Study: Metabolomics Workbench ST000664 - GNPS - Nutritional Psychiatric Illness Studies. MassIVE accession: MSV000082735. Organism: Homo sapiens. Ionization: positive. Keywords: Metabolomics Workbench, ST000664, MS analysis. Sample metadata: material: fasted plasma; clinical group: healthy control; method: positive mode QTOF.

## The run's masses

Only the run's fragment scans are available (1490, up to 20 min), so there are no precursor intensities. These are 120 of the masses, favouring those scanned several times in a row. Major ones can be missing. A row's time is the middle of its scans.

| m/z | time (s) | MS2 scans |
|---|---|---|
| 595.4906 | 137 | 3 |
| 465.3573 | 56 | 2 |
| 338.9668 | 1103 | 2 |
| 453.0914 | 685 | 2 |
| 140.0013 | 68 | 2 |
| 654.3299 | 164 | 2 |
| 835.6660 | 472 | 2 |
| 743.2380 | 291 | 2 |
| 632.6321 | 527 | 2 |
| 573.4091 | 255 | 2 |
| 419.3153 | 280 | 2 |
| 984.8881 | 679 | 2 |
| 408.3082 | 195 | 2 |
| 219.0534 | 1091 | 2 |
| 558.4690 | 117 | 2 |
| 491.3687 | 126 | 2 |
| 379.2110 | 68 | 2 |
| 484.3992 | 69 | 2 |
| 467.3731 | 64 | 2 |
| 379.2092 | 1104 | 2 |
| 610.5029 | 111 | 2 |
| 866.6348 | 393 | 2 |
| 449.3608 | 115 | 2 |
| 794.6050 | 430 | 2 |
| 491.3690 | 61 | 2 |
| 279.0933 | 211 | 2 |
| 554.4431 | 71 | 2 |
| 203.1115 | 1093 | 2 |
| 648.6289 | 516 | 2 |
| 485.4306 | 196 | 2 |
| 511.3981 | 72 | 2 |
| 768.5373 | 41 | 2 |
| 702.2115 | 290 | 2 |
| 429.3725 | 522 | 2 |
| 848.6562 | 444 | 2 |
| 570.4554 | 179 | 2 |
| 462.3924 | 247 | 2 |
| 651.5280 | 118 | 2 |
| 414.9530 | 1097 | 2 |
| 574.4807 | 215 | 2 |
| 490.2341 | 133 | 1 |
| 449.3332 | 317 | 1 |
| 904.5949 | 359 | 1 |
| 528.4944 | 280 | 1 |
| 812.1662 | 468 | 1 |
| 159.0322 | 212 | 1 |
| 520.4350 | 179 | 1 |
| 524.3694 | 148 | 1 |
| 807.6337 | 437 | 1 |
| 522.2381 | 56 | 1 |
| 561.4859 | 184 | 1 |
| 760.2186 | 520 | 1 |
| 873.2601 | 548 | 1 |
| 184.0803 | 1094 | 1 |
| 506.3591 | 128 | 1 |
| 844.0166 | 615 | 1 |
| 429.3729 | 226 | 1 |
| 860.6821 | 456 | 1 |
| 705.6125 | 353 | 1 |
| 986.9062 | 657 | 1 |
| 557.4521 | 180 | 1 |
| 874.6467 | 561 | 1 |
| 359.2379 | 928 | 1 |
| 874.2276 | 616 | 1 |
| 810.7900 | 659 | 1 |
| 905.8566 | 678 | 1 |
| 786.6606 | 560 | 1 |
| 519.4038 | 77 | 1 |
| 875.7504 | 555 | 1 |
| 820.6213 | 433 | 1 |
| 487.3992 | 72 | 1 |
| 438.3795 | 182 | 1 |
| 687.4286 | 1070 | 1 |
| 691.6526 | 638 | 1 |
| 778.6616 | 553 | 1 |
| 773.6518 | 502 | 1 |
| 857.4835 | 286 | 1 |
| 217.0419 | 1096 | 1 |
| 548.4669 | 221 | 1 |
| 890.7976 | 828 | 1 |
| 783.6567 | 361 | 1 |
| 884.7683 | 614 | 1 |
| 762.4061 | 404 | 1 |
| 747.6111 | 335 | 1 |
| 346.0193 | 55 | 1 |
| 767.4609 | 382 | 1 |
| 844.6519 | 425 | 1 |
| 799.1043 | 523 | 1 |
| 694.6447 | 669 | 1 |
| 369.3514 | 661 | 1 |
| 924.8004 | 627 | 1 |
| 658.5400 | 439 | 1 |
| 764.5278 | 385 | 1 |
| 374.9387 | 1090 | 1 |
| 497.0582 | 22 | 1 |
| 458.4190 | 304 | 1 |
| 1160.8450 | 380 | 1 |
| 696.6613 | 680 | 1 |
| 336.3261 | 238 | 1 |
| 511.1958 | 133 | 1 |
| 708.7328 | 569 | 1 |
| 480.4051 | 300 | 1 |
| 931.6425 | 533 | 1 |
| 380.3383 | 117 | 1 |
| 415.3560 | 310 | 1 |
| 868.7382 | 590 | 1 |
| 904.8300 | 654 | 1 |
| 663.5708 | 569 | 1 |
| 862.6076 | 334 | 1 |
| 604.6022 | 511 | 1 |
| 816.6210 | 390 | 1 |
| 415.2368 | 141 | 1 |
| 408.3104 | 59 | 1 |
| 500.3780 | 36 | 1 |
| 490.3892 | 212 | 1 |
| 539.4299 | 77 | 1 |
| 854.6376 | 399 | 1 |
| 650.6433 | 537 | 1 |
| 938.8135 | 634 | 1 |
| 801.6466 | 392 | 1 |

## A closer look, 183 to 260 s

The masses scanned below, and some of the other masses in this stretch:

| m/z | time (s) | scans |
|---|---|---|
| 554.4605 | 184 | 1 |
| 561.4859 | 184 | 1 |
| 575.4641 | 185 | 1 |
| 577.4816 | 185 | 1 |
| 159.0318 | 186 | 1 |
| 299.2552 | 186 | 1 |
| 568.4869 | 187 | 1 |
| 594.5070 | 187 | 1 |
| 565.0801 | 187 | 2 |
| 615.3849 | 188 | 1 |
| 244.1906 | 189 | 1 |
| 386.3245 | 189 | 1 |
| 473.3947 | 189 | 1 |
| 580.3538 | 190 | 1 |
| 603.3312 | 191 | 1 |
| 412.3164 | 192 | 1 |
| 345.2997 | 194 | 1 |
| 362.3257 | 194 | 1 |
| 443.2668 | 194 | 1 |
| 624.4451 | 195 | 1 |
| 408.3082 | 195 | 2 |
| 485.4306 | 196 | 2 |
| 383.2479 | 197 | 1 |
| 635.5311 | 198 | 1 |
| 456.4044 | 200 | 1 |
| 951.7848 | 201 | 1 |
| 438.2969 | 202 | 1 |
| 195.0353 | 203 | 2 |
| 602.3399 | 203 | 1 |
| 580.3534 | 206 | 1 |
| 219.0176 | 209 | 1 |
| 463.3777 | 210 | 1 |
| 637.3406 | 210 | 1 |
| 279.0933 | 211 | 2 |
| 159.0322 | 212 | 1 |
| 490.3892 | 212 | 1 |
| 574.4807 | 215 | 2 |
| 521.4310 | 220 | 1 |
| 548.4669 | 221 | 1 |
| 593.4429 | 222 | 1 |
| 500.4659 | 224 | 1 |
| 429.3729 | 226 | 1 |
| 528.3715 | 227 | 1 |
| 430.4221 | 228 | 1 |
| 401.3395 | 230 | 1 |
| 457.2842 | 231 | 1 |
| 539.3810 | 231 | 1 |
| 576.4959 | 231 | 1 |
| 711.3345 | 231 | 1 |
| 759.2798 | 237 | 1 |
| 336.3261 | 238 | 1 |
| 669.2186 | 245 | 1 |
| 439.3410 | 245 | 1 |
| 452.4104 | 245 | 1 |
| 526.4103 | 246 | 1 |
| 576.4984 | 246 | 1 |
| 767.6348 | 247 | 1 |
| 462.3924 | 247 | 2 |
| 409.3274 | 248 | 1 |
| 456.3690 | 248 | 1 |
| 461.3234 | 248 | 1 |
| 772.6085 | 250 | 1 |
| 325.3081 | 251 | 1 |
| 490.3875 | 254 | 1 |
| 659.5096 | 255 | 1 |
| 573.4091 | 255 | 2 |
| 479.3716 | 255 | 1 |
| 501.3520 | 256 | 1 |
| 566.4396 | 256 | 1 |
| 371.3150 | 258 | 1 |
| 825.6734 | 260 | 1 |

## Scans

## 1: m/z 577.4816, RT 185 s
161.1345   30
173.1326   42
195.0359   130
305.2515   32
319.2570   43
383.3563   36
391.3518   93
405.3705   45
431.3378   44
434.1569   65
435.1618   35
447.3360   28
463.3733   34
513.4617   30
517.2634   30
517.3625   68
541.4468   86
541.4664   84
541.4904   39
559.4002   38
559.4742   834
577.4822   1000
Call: Likely formula C36H64O5 ([M+H]+, ion C36H65O5+). (p = 0.76).
Peaks: 173.1326 C13H17+; 559.4742 C36H63O4+; 577.4822 C36H65O5+ (precursor)

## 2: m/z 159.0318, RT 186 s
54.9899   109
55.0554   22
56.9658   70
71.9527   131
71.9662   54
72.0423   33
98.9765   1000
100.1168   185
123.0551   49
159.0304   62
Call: Likely inorganic or metal-containing ion. (p = 0.80)

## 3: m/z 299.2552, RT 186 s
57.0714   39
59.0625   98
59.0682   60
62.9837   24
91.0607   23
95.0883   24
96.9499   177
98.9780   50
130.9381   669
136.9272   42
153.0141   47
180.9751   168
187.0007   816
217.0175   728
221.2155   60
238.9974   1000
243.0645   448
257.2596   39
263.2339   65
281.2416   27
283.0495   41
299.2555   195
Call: Tentative composition C18H35O3+. Some main peaks are unassigned, so the spectrum may be mixed.

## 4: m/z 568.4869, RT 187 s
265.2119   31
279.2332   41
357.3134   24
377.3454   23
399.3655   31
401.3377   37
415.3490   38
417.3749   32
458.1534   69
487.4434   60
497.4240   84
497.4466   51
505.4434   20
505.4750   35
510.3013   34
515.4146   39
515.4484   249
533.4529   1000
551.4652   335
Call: Precursor loses NH3 to 551.4652, H2O + NH3 to 533.4529. Formula: undetermined. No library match.

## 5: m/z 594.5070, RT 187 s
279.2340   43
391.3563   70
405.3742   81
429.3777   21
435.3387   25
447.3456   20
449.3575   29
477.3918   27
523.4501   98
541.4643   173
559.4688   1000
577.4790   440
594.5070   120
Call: Elutes with scan 1, and the two masses fit one molecule, C36H64O5, as [M+H]+ there and [M+NH4]+ here. So this ion is probably C36H68NO5+.

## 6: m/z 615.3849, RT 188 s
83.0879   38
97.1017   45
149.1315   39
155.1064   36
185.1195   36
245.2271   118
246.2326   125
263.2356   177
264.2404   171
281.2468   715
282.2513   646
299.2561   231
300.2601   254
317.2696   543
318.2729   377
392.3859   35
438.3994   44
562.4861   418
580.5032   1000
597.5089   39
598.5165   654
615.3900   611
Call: Ion formula C34H56NaO8+; adduct and structure open. This ion alone may not settle the call.

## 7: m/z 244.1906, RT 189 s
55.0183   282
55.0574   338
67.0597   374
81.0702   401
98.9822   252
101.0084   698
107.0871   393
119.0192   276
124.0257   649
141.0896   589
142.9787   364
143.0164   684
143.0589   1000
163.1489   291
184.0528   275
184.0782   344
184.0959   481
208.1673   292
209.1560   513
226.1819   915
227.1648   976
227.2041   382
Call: Ion formula C13H26NO3+; adduct and structure open.

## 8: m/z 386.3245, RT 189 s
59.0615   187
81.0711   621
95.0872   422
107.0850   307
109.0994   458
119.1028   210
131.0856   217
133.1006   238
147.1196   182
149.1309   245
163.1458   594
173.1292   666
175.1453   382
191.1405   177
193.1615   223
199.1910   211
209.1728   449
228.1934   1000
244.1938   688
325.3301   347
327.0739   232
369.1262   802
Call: Tentative composition C22H44NO4+. This scan alone may not settle the call. Some main peaks are unassigned, so the spectrum may be mixed.

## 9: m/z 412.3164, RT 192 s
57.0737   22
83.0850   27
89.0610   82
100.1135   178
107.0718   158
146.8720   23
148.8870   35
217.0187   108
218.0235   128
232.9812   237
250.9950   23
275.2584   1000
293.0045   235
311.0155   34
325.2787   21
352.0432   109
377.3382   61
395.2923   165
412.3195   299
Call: Precursor loses NH3 to 395.2923. Ranked ion formulas (unconfirmed): C22H42N3O4+, score 0.58. If right, neutral C22H41N3O4, [M+H]+. Assuming C22H42N3O4+: peaks explained: 395.2923 C22H39N2O4+, 275.2584 C16H35O3+. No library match.

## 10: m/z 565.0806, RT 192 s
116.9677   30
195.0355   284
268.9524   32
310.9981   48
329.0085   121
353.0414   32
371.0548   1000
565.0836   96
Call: Ranked ion formulas (unconfirmed): C27H22N2O8PS+, score 0.09. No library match.

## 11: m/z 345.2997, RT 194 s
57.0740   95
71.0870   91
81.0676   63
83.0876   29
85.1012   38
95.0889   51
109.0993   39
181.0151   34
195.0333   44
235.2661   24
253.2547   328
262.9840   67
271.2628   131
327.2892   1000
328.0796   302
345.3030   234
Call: Probably MG 17:0, C20H40O4, as [M+H]+. This scan alone may not settle the call. (p = 0.71).
Peaks: 253.2547 C17H33O+; 271.2628 C17H35O2+; 327.2892 C20H39O3+; 345.3030 C20H41O4+ (precursor)

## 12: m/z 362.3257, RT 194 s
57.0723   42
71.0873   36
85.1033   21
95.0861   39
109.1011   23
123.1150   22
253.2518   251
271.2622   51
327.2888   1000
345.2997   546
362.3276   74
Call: Comes out with scan 11, and the two masses fit one molecule, C20H40O4, as [M+H]+ there and [M+NH4]+ here. Probably MG 17:0, C20H40O4, as [M+NH4]+. (p = 0.83).
Peaks: 253.2518 C17H33O+; 271.2622 C17H35O2+; 327.2888 C20H39O3+; 345.2997 C20H41O4+; 362.3276 C20H44NO4+ (precursor)

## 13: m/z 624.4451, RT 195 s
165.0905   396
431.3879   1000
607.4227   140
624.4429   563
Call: Precursor loses NH3 to 607.4227. Ranked ion formulas (unconfirmed): C35H62NO8+, score 0.67. If right, neutral C35H61NO8, [M+H]+. Assuming C35H62NO8+: peaks explained: 607.4227 C35H59O8+, 431.3879 C29H51O2+, 165.0905 C10H13O2+. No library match.

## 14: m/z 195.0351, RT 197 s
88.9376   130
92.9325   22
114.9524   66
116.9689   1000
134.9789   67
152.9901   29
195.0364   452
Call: Likely inorganic or metal-containing ion. (p = 0.80)

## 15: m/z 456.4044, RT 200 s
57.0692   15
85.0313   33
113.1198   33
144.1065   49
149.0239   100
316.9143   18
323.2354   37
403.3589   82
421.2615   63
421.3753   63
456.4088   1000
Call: Tentative composition C27H54NO4+.

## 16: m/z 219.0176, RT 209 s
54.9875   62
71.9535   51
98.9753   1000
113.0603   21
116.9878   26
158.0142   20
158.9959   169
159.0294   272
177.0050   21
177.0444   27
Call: Likely metal adduct ion. (p = 0.66)

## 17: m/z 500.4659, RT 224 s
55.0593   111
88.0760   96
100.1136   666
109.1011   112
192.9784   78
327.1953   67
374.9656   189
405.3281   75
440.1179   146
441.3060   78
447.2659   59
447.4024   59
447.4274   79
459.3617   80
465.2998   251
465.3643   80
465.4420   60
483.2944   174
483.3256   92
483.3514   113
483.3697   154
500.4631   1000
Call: Fragments with one fitting formula: 109.1011 C8H13+, 88.0760 C4H10NO+. Formula: undetermined. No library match.

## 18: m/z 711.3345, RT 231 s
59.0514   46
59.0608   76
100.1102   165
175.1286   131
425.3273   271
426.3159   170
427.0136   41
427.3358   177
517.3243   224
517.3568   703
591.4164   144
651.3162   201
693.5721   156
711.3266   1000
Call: Precursor loses C2H4O2 to 651.3162. Fragments with one fitting formula: 59.0608 C2H7N2+. Formula: undetermined. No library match.

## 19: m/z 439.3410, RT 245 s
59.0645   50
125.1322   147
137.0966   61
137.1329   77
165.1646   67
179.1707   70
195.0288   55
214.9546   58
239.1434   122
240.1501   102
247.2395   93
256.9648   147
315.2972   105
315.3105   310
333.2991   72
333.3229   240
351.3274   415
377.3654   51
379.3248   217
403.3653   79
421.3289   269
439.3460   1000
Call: Tentative composition C26H47O5+.

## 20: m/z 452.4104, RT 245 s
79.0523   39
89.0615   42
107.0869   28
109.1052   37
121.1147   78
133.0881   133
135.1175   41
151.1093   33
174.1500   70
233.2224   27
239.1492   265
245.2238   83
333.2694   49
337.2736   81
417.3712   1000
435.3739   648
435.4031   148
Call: Ranked ion formulas (unconfirmed): C28H54NO3+, score 0.63. If right, neutral C28H53NO3, [M+H]+. Assuming C28H54NO3+: assigned product ions: 417.3712 C28H49O2+, 337.2736 C21H37O3+, 174.1500 C9H20NO2+, 135.1175 C10H15+. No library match.

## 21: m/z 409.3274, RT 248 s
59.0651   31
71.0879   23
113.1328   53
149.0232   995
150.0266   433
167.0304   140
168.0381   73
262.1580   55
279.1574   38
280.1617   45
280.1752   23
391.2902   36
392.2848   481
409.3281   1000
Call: Ion formula C23H46NaO4+; adduct and structure open. This ion alone may not settle the call.

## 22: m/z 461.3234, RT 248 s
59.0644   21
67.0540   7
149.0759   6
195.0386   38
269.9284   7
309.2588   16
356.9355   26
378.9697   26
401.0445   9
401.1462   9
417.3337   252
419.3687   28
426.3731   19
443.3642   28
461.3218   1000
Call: Likely formula C26H46O5 ([M+Na]+, ion C26H46NaO5+). This ion alone may not settle the call. (p = 0.92).
Peaks: 309.2588 C23H33+; 417.3337 C25H46NaO3+; 461.3218 C26H46NaO5+ (precursor)

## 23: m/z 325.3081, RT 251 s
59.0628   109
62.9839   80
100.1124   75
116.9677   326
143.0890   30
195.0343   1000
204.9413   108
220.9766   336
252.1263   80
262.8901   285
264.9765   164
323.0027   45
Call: Ion formula C21H41O2+; adduct and structure open. This scan alone may not settle the call. Some main peaks are unassigned, so the spectrum may be mixed.

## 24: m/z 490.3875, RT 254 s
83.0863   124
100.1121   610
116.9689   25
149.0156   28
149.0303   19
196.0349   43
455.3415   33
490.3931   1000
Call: Likely formula C30H51NO4 ([M+H]+, ion C30H52NO4+). (p = 0.78). Class: Steroids and steroid derivatives.
Peaks: 83.0863 C6H11+; 100.1121 C6H14N+; 490.3931 C30H52NO4+ (precursor)

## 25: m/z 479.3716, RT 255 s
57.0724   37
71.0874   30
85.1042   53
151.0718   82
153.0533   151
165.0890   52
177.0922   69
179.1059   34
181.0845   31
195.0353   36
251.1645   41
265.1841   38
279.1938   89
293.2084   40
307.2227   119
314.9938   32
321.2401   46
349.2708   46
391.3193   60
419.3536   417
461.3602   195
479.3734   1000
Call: Ion formula C29H51O5+; adduct and structure open. This scan alone may not settle the call.

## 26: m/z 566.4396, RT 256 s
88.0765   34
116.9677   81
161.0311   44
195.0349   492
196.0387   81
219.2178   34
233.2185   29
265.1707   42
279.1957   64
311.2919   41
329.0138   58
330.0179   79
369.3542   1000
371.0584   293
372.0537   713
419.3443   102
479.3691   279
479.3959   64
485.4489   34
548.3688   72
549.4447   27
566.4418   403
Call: Tentative composition C33H60NO6+. This scan alone may not settle the call.

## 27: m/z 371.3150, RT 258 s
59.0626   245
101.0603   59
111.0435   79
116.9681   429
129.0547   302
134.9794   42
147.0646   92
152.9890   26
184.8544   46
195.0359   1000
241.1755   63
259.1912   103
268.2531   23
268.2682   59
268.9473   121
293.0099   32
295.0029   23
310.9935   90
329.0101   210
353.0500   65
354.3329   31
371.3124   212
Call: Ion formula C22H43O4+; adduct and structure open. This scan alone may not settle the call. Some main peaks are unassigned, so the spectrum may be mixed.

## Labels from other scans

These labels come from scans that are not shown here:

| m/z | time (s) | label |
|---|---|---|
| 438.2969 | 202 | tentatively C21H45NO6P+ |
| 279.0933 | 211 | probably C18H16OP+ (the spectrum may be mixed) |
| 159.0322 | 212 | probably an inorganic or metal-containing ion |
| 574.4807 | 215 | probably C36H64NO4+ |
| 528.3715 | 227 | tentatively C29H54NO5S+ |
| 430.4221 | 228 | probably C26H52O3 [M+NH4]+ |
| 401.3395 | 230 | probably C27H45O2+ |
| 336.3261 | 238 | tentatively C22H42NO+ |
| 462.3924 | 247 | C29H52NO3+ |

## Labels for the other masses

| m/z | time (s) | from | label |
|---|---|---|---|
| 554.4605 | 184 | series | likely an ethoxylated polymer, one of a series 44.026 Da apart in neutral mass |
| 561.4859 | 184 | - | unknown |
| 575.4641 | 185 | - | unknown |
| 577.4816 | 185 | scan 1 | probably C36H64O5 [M+H]+ |
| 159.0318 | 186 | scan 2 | probably an inorganic or metal-containing ion |
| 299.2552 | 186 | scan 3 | tentatively C18H35O3+ (the spectrum may be mixed) |
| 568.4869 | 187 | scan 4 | unknown |
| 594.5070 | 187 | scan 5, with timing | probably [M+NH4]+ of the molecule that gives 577.4816 (C36H64O5) |
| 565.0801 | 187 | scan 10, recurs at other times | unknown (perhaps background, or a peak's tail) |
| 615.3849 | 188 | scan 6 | probably C34H56NaO8+ |
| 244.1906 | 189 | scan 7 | probably C13H26NO3+ |
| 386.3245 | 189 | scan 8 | tentatively C22H44NO4+ (the spectrum may be mixed) |
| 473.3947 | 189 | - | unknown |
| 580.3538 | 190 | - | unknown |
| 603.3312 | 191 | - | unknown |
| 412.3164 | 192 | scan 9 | unknown |
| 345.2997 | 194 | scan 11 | likely MG 17:0, C20H40O4 [M+H]+ |
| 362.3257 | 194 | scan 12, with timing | probably [M+NH4]+ of the molecule that gives 345.2997 (likely MG 17:0) |
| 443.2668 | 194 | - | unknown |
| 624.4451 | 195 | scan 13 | unknown |
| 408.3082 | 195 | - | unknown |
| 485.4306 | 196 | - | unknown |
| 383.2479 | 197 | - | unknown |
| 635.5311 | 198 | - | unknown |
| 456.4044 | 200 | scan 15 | tentatively C27H54NO4+ |
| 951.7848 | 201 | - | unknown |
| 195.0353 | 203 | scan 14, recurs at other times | probably an inorganic or metal-containing ion (perhaps background, or a peak's tail) |
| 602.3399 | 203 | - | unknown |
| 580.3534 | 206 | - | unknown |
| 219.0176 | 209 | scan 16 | probably a metal adduct ion |
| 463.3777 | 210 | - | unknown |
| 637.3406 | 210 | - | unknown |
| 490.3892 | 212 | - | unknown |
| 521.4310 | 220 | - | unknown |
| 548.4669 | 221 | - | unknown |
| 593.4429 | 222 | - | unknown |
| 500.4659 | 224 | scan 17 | unknown |
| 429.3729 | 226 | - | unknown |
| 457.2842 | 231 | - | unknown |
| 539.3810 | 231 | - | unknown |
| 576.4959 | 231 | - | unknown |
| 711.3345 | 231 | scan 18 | unknown |
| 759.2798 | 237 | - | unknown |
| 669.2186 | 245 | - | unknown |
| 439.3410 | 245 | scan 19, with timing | probably [M+H]+ of the molecule that gives 461.3234 (C26H46O5) |
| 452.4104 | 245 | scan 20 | unknown |
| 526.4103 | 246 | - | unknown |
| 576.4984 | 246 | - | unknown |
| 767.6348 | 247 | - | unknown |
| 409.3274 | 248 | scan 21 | probably C23H46NaO4+ |
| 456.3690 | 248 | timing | probably [M+NH4]+ of the molecule that gives 461.3234 (C26H46O5) |
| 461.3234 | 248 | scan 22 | probably C26H46O5 [M+Na]+ |
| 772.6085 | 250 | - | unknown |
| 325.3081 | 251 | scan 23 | probably C21H41O2+ (the spectrum may be mixed) |
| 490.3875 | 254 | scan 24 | probably C30H51NO4 [M+H]+ |
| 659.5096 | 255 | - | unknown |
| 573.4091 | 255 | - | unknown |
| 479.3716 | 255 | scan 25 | probably C29H51O5+ |
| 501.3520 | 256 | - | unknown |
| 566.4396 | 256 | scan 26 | tentatively C33H60NO6+ |
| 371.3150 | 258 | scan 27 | probably C22H43O4+ (the spectrum may be mixed) |
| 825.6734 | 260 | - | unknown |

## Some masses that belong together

- At 185 s, 2 masses probably come from one molecule, C36H64O5: 577.4816 [M+H]+ and 594.5070 [M+NH4]+.
- At 194 s, 2 masses probably come from one molecule, likely MG 17:0 (C20H40O4): 345.2997 [M+H]+ and 362.3257 [M+NH4]+.
- At 248 s, 3 masses probably come from one molecule, C26H46O5: 461.3234 [M+Na]+, 439.3410 [M+H]+ and 456.3690 [M+NH4]+.